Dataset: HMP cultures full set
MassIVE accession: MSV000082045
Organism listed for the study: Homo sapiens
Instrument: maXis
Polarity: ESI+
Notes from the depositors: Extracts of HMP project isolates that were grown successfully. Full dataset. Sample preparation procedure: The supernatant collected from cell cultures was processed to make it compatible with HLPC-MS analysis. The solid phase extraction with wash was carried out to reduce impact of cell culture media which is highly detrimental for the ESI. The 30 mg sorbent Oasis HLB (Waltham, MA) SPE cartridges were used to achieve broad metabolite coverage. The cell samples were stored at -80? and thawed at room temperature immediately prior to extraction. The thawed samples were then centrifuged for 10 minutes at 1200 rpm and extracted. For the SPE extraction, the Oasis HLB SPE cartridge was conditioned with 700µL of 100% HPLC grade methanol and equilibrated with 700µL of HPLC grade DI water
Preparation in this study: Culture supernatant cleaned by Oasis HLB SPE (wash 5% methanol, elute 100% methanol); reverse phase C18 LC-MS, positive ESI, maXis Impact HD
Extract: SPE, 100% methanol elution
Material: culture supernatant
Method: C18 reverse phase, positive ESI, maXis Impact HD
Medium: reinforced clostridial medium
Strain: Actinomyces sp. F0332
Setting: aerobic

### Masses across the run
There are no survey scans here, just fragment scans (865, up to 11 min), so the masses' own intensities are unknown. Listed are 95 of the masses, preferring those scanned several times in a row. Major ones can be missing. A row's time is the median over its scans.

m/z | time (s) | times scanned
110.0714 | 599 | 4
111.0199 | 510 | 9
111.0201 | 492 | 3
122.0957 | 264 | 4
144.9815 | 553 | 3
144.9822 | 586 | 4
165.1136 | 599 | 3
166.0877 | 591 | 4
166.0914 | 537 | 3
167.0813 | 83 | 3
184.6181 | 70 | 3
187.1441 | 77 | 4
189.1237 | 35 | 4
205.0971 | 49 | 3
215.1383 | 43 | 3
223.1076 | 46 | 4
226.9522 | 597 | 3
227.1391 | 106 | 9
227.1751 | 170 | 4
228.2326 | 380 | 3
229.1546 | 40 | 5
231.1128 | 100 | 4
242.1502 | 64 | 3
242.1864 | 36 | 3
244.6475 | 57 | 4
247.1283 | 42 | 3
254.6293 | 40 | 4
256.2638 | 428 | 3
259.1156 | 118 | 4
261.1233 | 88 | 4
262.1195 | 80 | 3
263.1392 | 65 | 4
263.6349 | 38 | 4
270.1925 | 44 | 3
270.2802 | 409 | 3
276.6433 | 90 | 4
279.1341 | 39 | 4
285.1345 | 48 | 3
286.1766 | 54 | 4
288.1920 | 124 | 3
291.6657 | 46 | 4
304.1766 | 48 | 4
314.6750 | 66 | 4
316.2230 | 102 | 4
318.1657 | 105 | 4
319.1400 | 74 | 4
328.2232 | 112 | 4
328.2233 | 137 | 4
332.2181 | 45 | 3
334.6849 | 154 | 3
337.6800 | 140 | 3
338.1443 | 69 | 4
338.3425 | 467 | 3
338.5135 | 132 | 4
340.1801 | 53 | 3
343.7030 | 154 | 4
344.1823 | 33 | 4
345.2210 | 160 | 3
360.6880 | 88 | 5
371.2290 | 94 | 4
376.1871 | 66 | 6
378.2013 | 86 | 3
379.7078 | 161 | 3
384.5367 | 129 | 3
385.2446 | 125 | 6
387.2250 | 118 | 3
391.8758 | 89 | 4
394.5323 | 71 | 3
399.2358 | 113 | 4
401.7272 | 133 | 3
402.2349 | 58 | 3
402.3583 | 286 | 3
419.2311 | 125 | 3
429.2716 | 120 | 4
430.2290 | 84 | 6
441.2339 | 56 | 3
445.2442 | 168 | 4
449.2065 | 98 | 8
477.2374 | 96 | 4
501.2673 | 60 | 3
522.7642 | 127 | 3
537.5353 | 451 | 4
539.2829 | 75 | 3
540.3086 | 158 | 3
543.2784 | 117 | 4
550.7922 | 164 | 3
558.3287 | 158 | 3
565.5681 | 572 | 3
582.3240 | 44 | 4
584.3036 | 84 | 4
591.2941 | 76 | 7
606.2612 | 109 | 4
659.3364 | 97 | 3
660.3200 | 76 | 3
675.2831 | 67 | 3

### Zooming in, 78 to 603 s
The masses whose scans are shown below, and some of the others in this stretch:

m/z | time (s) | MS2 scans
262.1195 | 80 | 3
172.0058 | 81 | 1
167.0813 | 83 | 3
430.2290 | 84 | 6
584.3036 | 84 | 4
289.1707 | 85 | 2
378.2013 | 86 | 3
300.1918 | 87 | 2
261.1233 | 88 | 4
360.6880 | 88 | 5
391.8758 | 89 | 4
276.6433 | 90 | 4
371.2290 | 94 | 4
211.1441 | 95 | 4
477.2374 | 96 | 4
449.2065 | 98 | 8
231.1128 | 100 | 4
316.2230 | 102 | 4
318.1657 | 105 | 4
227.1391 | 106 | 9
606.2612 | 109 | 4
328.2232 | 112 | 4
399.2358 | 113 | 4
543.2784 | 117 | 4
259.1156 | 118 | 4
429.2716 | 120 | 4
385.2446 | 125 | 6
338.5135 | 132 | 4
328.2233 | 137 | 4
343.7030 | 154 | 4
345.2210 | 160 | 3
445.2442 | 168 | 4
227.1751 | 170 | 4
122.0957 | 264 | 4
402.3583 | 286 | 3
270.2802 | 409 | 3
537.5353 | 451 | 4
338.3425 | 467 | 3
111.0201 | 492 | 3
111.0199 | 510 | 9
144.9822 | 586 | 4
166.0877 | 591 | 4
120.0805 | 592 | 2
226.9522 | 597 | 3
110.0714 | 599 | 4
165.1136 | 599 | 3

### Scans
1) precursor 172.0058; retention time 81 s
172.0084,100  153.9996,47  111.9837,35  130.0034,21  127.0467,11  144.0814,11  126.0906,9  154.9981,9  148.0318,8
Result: Losses from the precursor: C2H4O2 to 111.9837.

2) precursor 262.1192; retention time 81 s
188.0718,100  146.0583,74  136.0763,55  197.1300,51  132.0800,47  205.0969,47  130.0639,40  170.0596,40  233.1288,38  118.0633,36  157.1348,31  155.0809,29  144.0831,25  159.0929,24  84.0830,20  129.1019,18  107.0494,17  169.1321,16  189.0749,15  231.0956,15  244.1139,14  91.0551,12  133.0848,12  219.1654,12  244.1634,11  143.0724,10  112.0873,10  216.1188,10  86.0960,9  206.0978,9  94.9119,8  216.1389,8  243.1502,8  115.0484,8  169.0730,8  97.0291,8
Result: The ion is C13H16N3O3+. This scan alone may not settle the call.

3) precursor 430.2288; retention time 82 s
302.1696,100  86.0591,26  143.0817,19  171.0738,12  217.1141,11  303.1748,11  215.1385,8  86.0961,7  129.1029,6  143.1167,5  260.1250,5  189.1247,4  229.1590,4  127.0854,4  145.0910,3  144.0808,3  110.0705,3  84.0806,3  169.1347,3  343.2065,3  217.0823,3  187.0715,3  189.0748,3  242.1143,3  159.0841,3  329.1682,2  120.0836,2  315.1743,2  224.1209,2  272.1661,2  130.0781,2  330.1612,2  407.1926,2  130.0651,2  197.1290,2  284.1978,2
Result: Ion C18H32N5O7+, likely [M+H]+ of C18H31N5O7; structure open. Confidence 0.93. Class: Carboxylic acids and derivatives. This scan alone may not settle the call.
Assigned peaks: m/z 86.0591 C4H8NO+; m/z 86.0961 C5H12N+; m/z 143.0817 C6H11N2O2+; m/z 143.1167 C7H15N2O+; m/z 171.0738 C5H9N5O2+•; m/z 215.1385 C10H19N2O3+; m/z 302.1696 C13H24N3O5+
Chance of each structure for C18H31N5O7 [M+H]+: CC(C)CC(NC(=O)CN)C(=O)N1CC(O)CC1C(=O)NCC(=O)NC(C)C(=O)O (in silico) 0.08; CCC(C)C(NC(=O)CN)C(=O)N1CC(O)CC1C(=O)NCC(=O)NC(C)C(=O)O (in silico) 0.03; something else 0.89

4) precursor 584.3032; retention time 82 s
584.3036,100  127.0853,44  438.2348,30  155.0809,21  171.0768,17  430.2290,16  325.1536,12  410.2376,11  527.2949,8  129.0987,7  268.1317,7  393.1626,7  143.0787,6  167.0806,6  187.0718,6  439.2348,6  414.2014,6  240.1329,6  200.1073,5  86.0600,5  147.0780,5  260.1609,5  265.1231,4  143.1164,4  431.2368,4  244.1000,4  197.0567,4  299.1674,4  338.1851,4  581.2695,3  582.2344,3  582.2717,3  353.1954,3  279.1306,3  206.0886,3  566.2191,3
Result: Ion C25H42N7O9+, likely [M+H]+ of C25H41N7O9; structure open. This scan alone may not settle the call. Confidence 0.75.
Assigned peaks: m/z 86.0600 C4H8NO+; m/z 127.0853 C6H11N2O+; m/z 147.0780 C8H9N3+•; m/z 155.0809 C7H11N2O2+; m/z 167.0806 C8H11N2O2+; m/z 171.0768 C7H11N2O3+; m/z 200.1073 C13H14NO+; m/z 206.0886 C5H12N5O4+; m/z 240.1329 C11H18N3O3+; m/z 325.1536 C16H23NO6+•; m/z 353.1954 C19H29O6+; m/z 414.2014 C22H28N3O5+; m/z 430.2290 C18H32N5O7+; m/z 438.2348 C20H32N5O6+; m/z 527.2949 C24H41N5O8+•; m/z 584.3036 precursor

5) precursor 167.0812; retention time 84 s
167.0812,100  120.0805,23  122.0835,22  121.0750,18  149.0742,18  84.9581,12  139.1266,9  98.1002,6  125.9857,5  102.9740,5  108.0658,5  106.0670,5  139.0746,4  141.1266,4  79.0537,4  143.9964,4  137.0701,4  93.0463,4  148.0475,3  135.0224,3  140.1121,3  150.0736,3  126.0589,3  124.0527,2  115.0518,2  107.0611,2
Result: The ion is C8H11N2O2+. This scan alone may not settle the call.

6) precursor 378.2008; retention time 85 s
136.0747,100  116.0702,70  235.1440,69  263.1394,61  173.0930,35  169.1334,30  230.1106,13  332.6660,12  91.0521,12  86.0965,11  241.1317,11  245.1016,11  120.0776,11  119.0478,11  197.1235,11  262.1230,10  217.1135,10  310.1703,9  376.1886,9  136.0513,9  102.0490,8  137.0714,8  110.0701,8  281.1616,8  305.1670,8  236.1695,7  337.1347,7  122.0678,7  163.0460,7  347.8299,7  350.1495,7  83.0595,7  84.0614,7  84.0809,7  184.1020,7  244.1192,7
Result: Tentatively Tyr-Val-Pro, CC(C)C(NC(=O)C(N)Cc1ccc(O)cc1)C(=O)N1CCCC1C(=O)O or a related isomer (C19H27N3O5, [M+H]+). Confidence 0.63. Class: Carboxylic acids and derivatives.
Assigned peaks: m/z 83.0595 C4H7N2+; m/z 84.0809 C5H10N+; m/z 86.0965 C5H12N+; m/z 110.0701 C5H8N3+; m/z 116.0702 C5H10NO2+; m/z 136.0747 C8H10NO+; m/z 137.0714 C7H9N2O+; m/z 169.1334 C9H17N2O+; m/z 173.0930 C10H11N3+•; m/z 235.1440 C13H19N2O2+; m/z 241.1317 C15H17N2O+; m/z 245.1016 C9H15N3O5+•; m/z 262.1230 C18H16NO+; m/z 263.1394 C14H19N2O3+

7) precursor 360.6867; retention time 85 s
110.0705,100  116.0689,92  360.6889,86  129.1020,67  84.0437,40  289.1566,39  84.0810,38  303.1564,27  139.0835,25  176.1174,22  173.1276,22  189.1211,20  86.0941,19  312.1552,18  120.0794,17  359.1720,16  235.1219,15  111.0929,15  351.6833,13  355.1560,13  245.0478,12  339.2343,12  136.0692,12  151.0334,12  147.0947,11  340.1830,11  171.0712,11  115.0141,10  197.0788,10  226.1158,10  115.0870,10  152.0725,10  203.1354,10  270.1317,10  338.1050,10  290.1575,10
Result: Small ions: 115.0870 C5H11N2O+, 84.0810 C5H10N+, 84.0437 C4H6NO+.

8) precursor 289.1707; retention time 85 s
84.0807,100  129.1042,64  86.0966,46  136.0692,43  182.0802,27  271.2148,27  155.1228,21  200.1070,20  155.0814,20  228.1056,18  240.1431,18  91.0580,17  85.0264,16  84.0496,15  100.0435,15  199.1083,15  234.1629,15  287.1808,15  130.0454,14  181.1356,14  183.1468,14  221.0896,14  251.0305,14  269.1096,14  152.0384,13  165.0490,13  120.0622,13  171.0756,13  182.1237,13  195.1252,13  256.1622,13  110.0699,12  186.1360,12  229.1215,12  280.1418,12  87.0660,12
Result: Small ions: 86.0966 C5H12N+, 84.0807 C5H10N+.

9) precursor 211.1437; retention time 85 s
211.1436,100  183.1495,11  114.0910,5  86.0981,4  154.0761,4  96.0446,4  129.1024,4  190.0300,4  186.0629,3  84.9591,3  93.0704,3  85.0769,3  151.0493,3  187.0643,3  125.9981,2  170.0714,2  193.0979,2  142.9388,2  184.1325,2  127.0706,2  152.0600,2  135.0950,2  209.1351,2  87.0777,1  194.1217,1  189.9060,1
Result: Ion C11H19N2O2+, likely [M+H]+ of C11H18N2O2; structure open.

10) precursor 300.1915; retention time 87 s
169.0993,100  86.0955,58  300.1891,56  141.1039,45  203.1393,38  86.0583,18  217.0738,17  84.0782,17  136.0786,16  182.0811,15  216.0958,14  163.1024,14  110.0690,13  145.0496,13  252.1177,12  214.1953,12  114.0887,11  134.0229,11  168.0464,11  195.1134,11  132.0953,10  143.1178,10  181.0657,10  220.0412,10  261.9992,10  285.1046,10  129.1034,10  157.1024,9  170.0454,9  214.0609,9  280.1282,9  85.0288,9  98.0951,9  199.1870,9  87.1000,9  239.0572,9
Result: Ion formula probably C14H26N3O4+.

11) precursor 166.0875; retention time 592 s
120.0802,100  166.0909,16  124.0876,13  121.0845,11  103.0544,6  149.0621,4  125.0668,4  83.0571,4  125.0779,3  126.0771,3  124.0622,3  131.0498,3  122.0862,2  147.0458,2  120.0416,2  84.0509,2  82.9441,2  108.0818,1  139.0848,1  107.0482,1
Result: Small ions: 103.0544 C8H7+. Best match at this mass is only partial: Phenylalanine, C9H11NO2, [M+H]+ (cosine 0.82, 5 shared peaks).

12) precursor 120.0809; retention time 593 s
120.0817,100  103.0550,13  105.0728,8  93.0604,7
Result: The ion is C8H10N+.

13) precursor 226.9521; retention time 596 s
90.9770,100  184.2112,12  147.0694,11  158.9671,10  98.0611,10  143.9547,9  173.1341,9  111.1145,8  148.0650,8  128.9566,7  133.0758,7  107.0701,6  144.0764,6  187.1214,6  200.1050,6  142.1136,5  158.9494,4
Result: Likely salt cluster ion. This scan alone may not settle the call. Confidence 0.95.

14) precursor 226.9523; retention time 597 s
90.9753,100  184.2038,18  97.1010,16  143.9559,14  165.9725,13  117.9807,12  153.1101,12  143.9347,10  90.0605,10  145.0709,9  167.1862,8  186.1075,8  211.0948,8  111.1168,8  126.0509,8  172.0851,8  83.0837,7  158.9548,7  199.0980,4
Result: Likely salt cluster ion. This scan alone may not settle the call. Confidence 0.94.

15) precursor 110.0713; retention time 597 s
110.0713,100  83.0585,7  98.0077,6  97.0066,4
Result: The ion is C5H8N3+. This scan alone may not settle the call.

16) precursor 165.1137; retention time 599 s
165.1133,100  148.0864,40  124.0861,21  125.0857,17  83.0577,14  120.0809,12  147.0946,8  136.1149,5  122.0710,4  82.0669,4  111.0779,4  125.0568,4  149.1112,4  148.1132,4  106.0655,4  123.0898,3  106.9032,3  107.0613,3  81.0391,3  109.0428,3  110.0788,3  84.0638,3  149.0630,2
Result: The ion is C8H13N4+. This scan alone may not settle the call. Confidence 0.92.
Assigned peaks: m/z 106.0655 C7H8N+ (CH5N3 lost); m/z 122.0710 C6H8N3+ (C2H5N lost); m/z 124.0861 C6H10N3+ (C2H3N lost); m/z 148.0864 C8H10N3+ (NH3 lost); m/z 165.1133 precursor

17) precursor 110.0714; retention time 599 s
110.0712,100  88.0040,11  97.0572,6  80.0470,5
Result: Ion C5H8N3+, likely [M+H]+ of C5H7N3; structure open.

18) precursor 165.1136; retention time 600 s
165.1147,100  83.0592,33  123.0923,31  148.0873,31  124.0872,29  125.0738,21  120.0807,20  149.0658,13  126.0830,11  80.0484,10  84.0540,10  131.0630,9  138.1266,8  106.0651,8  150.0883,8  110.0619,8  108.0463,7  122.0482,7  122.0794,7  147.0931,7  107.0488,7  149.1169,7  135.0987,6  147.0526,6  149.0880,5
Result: Possibly a dimer of the ion at 83.0592. Losses from the precursor: NH3 to 148.0873. Formula candidates: C8H13N4+ 0.82. If C8H13N4+: fragment formulas: 148.0873 C8H10N3+, 124.0872 C6H10N3+, 123.0923 C7H11N2+, 106.0651 C7H8N+, 83.0592 C4H7N2+, 80.0484 C5H6N+.

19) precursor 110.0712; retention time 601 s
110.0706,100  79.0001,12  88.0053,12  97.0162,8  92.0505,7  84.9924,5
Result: Ion C5H8N3+, likely [M+H]+ of C5H7N3; structure open.

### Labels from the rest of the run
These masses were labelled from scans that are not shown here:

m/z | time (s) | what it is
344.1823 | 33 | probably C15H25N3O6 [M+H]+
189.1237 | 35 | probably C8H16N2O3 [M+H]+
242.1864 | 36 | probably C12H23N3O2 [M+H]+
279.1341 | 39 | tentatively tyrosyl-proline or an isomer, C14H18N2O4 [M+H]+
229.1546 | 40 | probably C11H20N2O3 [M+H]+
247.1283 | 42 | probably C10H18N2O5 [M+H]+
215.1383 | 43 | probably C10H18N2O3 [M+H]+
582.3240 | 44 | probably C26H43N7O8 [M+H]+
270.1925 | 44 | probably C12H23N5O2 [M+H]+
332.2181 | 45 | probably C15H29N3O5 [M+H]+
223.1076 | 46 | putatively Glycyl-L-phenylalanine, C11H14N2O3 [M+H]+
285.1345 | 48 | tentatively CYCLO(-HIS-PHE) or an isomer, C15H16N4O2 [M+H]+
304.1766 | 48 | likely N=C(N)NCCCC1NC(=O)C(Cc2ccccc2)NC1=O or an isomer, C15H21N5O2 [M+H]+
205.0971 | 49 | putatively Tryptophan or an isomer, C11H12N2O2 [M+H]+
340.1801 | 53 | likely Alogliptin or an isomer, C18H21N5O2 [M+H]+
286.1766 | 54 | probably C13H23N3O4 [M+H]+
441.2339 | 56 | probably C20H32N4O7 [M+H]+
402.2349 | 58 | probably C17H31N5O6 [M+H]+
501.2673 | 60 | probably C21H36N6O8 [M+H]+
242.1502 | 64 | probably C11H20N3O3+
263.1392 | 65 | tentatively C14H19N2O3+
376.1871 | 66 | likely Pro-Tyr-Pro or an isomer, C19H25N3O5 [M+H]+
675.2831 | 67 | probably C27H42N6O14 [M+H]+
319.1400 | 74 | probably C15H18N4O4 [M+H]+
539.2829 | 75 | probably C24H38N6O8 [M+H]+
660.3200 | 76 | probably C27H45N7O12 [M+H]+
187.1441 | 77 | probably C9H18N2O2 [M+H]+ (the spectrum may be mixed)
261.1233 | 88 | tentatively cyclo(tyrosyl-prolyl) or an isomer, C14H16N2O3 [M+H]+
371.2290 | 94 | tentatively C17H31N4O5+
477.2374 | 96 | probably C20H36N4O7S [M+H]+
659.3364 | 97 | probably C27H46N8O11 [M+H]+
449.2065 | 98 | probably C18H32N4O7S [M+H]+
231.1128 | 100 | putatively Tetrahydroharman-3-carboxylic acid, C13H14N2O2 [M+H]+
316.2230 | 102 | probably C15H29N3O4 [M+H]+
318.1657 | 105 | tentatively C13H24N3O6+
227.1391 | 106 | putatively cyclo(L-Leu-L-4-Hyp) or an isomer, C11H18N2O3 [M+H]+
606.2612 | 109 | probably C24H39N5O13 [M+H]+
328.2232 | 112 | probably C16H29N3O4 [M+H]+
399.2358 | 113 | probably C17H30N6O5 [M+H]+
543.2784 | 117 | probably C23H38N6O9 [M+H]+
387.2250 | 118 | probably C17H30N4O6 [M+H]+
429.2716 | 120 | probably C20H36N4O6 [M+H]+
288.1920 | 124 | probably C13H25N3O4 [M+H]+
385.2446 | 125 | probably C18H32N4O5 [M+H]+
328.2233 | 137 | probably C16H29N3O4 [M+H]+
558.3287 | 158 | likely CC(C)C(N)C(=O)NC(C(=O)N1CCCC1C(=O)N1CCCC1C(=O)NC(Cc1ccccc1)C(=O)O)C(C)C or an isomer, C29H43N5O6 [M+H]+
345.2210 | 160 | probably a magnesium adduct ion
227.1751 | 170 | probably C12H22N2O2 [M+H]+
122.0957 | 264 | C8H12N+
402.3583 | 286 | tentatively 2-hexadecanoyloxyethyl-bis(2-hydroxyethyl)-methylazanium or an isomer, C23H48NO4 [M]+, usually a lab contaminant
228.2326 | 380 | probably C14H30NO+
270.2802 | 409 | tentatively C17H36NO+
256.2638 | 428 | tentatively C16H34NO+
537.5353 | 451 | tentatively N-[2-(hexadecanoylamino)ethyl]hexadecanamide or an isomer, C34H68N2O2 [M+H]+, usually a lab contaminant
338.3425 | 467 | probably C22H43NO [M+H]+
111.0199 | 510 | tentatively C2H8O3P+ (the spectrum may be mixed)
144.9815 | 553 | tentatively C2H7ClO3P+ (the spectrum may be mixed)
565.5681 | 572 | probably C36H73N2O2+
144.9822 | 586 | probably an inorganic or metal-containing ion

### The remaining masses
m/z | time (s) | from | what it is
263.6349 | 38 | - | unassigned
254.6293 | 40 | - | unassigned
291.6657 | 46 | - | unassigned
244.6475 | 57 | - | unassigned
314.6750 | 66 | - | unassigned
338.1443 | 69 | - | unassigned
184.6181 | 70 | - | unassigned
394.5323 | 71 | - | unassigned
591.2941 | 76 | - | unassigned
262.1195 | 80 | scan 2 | probably C13H16N3O3+
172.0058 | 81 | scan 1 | unassigned
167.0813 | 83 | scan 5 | probably C8H11N2O2+
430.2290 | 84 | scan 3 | probably C18H31N5O7 [M+H]+
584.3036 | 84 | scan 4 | probably C25H41N7O9 [M+H]+
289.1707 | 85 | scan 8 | unassigned
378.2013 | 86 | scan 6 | tentatively Tyr-Val-Pro or an isomer, C19H27N3O5 [M+H]+
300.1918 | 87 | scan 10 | tentatively C14H26N3O4+
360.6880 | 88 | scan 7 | unassigned
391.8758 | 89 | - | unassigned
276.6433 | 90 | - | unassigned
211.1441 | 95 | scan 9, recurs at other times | probably C11H18N2O2 [M+H]+ (perhaps background, or a peak's tail)
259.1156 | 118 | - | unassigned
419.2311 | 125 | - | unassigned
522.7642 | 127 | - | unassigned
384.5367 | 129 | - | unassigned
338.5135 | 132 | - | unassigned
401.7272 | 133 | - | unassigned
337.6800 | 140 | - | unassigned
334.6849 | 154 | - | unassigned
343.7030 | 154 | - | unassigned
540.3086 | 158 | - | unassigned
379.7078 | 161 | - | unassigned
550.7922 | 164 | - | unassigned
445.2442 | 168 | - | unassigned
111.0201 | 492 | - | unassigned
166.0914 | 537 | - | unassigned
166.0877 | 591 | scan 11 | unassigned
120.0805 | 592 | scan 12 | probably C8H10N+
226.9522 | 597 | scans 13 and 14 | probably a salt cluster ion
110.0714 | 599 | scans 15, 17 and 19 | probably C5H7N3 [M+H]+
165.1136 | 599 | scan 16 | probably C8H13N4+